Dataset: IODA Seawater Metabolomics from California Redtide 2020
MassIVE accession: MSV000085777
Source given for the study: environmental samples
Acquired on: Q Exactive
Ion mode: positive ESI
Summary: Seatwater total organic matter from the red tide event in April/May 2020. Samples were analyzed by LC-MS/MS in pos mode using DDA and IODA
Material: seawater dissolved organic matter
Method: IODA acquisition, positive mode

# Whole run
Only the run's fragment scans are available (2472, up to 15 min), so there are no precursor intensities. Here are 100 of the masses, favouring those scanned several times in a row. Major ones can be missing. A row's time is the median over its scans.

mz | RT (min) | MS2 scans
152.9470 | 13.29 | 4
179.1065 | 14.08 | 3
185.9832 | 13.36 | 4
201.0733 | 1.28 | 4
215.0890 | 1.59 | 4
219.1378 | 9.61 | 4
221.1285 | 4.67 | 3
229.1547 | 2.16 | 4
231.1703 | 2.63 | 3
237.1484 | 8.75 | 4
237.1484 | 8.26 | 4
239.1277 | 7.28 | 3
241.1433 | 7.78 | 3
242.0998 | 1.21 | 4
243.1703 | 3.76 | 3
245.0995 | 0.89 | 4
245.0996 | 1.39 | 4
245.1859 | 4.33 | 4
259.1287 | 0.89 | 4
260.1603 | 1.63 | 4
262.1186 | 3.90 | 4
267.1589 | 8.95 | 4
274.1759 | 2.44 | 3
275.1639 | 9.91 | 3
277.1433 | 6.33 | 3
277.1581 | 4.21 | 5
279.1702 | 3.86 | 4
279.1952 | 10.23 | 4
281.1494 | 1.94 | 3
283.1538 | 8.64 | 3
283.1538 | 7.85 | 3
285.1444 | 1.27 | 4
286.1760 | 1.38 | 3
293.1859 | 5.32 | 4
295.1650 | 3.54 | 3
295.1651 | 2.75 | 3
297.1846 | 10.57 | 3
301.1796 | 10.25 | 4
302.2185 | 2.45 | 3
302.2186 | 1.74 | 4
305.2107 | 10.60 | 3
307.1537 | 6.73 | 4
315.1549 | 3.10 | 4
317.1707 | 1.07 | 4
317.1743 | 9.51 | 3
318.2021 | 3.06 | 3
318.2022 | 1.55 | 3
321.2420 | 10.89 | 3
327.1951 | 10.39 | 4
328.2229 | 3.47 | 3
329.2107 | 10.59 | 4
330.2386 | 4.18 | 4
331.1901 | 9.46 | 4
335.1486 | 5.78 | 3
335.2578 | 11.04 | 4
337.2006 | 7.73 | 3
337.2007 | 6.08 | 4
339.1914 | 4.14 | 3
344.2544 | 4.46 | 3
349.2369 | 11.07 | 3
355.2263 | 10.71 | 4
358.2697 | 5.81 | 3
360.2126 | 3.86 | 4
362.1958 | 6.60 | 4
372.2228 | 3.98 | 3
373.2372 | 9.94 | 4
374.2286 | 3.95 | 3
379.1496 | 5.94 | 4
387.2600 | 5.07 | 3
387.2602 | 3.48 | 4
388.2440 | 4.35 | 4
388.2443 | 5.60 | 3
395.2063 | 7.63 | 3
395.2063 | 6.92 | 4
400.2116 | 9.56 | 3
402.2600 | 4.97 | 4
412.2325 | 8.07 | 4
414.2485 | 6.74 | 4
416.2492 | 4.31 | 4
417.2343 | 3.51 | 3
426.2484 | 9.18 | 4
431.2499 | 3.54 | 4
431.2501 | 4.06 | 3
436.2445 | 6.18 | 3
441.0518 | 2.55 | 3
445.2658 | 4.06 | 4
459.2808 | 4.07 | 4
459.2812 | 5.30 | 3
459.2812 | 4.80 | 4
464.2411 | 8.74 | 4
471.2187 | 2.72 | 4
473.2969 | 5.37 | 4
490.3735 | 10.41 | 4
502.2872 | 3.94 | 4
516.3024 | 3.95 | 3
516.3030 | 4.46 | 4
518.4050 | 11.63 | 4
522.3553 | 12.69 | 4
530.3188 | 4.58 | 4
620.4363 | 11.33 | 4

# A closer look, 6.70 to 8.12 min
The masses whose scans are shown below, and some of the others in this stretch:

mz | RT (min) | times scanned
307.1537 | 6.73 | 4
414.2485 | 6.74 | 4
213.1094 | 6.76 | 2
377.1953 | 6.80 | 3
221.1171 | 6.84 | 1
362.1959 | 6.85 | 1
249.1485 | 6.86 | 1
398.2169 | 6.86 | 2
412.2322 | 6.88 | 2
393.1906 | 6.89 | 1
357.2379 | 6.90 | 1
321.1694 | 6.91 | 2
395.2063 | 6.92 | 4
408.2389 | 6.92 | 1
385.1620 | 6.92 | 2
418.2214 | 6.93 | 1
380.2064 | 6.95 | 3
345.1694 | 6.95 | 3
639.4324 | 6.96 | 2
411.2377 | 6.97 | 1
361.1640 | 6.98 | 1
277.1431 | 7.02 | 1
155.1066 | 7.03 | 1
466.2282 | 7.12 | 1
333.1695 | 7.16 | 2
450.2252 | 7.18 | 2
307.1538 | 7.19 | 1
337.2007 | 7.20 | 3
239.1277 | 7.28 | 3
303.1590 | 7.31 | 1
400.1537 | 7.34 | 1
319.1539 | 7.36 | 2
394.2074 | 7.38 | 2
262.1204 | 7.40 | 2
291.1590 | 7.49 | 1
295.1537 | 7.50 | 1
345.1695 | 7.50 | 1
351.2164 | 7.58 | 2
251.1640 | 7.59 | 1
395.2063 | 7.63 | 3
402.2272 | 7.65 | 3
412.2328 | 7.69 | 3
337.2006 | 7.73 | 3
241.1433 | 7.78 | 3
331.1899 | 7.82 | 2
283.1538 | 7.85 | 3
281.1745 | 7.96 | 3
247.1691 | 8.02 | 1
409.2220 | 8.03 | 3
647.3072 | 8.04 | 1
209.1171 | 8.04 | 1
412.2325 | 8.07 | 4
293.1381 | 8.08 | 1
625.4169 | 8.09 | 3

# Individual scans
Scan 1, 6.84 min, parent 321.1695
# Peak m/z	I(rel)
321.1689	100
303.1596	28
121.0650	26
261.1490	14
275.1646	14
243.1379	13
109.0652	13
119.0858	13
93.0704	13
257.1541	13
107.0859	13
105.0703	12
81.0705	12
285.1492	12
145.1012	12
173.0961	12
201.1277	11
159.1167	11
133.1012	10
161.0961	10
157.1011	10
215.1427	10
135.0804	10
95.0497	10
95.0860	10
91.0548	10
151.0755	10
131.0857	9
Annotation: Fragment formulas: 303.1596 C18H23O4+, 261.1490 C16H21O3+, 121.0650 C8H9O+. Composition C18H25O5+; not identified further.

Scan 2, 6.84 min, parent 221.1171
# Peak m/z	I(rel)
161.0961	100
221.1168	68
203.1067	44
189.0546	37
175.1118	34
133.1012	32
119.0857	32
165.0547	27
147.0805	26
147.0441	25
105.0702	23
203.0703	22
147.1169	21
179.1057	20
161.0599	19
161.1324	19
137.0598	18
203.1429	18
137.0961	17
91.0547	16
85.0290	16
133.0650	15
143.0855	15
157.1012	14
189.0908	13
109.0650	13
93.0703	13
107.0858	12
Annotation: Fragment formulas: 203.1067 C13H15O2+, 175.1118 C12H15O+, 161.0961 C11H13O+, 119.0857 C9H11+. Composition C13H17O3+; not identified further.

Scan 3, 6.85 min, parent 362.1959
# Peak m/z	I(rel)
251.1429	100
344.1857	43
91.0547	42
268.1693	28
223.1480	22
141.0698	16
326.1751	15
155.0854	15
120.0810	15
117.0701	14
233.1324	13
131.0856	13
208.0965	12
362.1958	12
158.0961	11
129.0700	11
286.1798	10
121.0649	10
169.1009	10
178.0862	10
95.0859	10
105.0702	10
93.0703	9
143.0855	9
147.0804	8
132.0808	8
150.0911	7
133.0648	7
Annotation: Composition C20H28NO5+; not identified further.

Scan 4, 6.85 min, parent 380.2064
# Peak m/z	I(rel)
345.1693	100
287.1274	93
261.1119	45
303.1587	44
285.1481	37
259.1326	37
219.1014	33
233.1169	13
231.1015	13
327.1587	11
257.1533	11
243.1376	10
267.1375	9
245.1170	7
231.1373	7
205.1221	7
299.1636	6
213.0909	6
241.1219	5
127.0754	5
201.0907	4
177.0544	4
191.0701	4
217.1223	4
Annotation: Likely formula C20H26O6 ([M+NH4]+, ion C20H30NO6+).

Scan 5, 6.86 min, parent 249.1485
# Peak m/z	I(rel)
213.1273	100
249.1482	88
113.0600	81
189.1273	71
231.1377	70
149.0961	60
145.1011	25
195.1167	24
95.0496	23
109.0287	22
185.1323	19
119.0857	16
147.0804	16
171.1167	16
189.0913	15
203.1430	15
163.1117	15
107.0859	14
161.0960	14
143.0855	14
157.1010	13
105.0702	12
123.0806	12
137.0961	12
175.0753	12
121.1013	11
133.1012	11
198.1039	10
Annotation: Peaks explained: 213.1273 C15H17O+, 189.1273 C13H17O+, 113.0600 C6H9O2+. Likely formula C15H20O3 ([M+H]+, ion C15H21O3+).

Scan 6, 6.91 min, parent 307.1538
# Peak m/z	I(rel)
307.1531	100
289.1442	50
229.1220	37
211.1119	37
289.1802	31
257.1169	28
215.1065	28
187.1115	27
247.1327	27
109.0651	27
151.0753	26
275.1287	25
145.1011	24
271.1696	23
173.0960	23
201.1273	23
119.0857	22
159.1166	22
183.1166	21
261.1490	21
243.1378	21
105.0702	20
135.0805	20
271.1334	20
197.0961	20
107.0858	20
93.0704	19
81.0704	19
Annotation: Peaks explained: 289.1442 C17H21O4+, 257.1169 C16H17O3+, 229.1220 C15H17O2+, 211.1119 C15H15O+. Composition C17H23O5+; not identified further.
Ranked candidates for C17H22O5 [M+H]+:
  Tenulin, CC1CC2OC(=O)C3(C)C2C(OC3(C)O)C2(C)C(=O)C=CC12 0.12
  something else 0.88

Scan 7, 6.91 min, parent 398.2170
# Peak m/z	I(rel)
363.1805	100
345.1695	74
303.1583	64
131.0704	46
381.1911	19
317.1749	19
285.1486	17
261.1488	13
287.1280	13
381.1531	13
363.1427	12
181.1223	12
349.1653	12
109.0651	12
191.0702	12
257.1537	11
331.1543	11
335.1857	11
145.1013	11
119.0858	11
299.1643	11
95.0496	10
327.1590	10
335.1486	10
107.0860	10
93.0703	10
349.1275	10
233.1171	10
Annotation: Fragment formulas: 363.1805 C20H27O6+, 345.1695 C20H25O5+, 303.1583 C18H23O4+. Likely formula C20H28O7 ([M+NH4]+, ion C20H32NO7+).

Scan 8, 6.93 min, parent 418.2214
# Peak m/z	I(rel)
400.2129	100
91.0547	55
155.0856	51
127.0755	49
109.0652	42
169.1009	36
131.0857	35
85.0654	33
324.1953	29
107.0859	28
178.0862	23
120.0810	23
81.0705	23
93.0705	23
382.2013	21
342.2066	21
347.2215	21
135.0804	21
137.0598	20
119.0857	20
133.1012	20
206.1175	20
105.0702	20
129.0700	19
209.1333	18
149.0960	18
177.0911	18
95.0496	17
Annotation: Peaks explained: 400.2129 C23H30NO5+, 155.0856 C12H11+, 91.0547 C7H7+. Composition C23H32NO6+; not identified further.

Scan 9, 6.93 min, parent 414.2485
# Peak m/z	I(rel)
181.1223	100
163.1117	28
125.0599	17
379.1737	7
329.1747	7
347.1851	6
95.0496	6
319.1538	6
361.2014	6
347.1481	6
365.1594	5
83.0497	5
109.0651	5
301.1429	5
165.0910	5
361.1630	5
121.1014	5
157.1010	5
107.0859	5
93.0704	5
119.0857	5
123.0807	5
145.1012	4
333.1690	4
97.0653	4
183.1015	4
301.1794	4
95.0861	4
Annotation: Peaks explained: 347.1851 C20H27O5+, 329.1747 C20H25O4+, 181.1223 C11H17O2+, 163.1117 C11H15O+, 125.0599 C7H9O2+, 95.0496 C6H7O+. Likely formula C21H32O7 ([M+NH4]+, ion C21H36NO7+).

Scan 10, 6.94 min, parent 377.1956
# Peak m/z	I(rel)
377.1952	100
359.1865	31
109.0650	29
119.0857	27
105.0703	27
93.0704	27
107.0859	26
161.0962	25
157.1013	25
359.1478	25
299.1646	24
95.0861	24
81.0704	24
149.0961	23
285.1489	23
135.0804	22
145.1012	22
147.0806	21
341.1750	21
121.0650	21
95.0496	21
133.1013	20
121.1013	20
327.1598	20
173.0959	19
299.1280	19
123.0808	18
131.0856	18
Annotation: Fragment formulas: 359.1865 C21H27O5+, 109.0650 C7H9O+. Composition C21H29O6+; not identified further.

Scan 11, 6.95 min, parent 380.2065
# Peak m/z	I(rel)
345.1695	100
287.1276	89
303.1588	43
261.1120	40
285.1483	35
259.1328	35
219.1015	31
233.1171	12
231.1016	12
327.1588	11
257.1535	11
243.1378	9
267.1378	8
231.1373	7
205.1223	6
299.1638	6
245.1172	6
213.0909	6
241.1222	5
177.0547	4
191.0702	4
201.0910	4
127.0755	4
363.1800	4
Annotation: Fragments: 345.1695 C20H25O5+, 287.1276 C17H19O4+. Likely formula C20H26O6 ([M+NH4]+, ion C20H30NO6+).

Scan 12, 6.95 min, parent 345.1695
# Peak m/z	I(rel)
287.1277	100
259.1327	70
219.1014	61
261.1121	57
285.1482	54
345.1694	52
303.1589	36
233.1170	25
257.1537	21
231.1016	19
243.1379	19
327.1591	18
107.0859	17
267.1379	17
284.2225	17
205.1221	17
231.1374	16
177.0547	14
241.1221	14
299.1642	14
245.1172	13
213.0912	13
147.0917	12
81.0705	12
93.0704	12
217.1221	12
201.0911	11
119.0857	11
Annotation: Assigned product ions: 287.1277 C17H19O4+, 261.1121 C15H17O4+, 259.1327 C16H19O3+, 219.1014 C13H15O3+. Composition C20H25O5+; not identified further.

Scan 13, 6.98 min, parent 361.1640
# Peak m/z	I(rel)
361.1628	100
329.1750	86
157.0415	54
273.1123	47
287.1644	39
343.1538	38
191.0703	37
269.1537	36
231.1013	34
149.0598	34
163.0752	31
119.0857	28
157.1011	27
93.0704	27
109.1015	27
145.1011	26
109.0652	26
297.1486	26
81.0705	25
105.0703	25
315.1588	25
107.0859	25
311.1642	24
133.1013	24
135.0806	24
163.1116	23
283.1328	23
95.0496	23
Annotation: Fragment formulas: 343.1538 C20H23O5+, 287.1644 C18H23O3+, 273.1123 C16H17O4+, 191.0703 C11H11O3+. Composition C20H25O6+; not identified further.

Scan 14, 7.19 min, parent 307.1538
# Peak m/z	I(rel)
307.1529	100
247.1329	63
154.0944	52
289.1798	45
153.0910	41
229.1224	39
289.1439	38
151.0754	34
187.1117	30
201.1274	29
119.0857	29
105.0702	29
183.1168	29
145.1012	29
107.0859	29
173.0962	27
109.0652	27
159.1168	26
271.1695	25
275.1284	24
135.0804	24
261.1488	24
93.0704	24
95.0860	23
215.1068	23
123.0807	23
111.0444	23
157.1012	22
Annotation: Assigned ions: 247.1329 C15H19O3+, 153.0910 C9H13O2+. Likely formula C17H22O5 ([M+H]+, ion C17H23O5+).

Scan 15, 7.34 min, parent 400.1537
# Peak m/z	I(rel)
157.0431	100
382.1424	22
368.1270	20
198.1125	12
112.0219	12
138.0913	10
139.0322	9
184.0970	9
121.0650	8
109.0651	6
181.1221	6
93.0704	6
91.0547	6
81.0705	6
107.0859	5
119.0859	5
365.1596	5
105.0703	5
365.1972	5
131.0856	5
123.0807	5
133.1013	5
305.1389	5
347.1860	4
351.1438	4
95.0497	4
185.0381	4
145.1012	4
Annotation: Peaks explained: 382.1424 C17H24N3O5S+, 157.0431 C6H9N2OS+. Tentative composition C17H26N3O6S+.

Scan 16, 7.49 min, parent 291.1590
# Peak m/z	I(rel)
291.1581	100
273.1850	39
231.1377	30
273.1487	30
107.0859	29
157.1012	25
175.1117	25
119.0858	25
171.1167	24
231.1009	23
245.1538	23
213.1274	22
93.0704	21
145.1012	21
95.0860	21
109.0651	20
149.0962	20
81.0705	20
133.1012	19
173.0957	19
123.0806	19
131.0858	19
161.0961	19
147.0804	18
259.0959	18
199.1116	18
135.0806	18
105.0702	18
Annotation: Peaks explained: 273.1487 C17H21O3+, 231.1377 C15H19O2+, 107.0859 C8H11+. Composition C17H23O4+; not identified further.

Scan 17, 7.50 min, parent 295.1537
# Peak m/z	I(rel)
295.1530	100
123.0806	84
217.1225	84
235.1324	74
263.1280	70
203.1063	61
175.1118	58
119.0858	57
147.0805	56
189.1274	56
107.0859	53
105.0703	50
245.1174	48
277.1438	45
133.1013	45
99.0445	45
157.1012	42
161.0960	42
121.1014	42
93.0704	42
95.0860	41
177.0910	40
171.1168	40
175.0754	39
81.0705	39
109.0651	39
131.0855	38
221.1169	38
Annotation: Composition C16H23O5+; not identified further. This scan alone may not settle the call.

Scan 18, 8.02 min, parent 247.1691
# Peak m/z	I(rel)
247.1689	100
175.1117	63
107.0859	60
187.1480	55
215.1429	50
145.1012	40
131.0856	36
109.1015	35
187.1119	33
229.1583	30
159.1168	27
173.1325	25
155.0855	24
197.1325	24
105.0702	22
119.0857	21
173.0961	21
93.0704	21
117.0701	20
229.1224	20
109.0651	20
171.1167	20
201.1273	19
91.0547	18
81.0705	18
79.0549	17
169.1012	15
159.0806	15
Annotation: Assigned product ions: 187.1480 C14H19+, 175.1117 C12H15O+, 107.0859 C8H11+. Composition C16H23O2+; not identified further.

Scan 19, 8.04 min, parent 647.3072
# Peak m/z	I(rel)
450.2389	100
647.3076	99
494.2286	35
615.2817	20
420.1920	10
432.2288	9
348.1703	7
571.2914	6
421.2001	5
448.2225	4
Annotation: Peaks explained: 615.2817 C34H39N4O7+, 494.2286 C27H32N3O6+, 450.2389 C26H32N3O4+, 420.1920 C24H26N3O4+. Likely formula C35H42N4O8 ([M+H]+, ion C35H43N4O8+).

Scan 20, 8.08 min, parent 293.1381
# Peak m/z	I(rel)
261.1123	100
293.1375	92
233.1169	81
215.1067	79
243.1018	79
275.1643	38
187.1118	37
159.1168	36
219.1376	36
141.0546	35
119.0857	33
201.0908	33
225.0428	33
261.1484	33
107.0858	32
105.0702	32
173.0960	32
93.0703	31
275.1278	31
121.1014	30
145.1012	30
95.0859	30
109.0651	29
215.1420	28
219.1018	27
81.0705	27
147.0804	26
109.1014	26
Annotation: Fragments: 261.1123 C15H17O4+, 243.1018 C15H15O3+, 233.1169 C14H17O3+, 215.1067 C14H15O2+. Composition C16H21O5+; not identified further.

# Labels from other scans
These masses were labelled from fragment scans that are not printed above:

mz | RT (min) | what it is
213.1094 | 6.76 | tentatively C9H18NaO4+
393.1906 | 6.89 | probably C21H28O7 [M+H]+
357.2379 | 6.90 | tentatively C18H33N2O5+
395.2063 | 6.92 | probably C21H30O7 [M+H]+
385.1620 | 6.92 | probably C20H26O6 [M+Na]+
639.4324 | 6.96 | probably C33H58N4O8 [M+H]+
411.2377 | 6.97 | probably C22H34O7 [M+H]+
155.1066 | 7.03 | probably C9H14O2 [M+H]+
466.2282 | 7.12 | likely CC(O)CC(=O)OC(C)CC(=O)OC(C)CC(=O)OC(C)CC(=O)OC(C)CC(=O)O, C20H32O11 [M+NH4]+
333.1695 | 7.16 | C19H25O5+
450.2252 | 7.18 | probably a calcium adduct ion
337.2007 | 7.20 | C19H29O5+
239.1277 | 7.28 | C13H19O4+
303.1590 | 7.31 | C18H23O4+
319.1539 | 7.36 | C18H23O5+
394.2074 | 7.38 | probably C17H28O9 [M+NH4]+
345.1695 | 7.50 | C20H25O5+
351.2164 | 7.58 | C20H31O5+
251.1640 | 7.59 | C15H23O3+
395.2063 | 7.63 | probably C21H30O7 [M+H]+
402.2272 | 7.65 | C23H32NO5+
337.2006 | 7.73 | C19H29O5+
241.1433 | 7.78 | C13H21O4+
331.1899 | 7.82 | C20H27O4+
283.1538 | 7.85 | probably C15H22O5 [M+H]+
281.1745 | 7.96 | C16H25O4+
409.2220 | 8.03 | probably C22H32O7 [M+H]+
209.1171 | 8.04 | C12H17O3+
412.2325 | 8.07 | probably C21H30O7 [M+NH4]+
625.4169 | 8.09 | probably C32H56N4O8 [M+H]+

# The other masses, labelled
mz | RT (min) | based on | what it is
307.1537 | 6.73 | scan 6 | C17H23O5+
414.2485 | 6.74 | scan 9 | probably C21H32O7 [M+NH4]+
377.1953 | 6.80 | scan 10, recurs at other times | C21H29O6+ (perhaps background, or a peak's tail)
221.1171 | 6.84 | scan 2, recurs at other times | C13H17O3+ (perhaps background, or a peak's tail)
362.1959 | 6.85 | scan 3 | C20H28NO5+
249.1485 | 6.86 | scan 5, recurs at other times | probably C15H20O3 [M+H]+ (perhaps background, or a peak's tail)
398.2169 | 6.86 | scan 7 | probably C20H28O7 [M+NH4]+
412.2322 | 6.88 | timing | probably [M+NH4]+ of the molecule that gives 395.2063 (C21H30O7)
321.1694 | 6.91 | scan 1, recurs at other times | C18H25O5+ (perhaps background, or a peak's tail)
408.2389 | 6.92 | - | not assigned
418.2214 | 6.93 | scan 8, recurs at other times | C23H32NO6+ (perhaps background, or a peak's tail)
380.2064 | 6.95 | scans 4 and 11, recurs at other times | probably C20H26O6 [M+NH4]+ (perhaps background, or a peak's tail)
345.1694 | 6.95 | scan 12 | C20H25O5+
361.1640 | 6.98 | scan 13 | C20H25O6+
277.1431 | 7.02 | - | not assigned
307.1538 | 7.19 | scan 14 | probably C17H22O5 [M+H]+
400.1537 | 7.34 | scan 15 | tentatively C17H26N3O6S+
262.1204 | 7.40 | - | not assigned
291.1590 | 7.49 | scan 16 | C17H23O4+
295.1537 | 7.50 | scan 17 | probably C16H23O5+
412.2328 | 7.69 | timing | probably [M+NH4]+ of the molecule that gives 395.2063 (C21H30O7)
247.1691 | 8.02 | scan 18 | C16H23O2+
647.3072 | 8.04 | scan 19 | probably C35H42N4O8 [M+H]+
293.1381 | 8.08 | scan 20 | C16H21O5+

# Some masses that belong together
- At 6.92 min, 2 masses probably come from one molecule, C21H30O7: 395.2063 [M+H]+ and 412.2322 [M+NH4]+.
- At 7.63 min, 2 masses probably come from one molecule, C21H30O7: 395.2063 [M+H]+ and 412.2328 [M+NH4]+.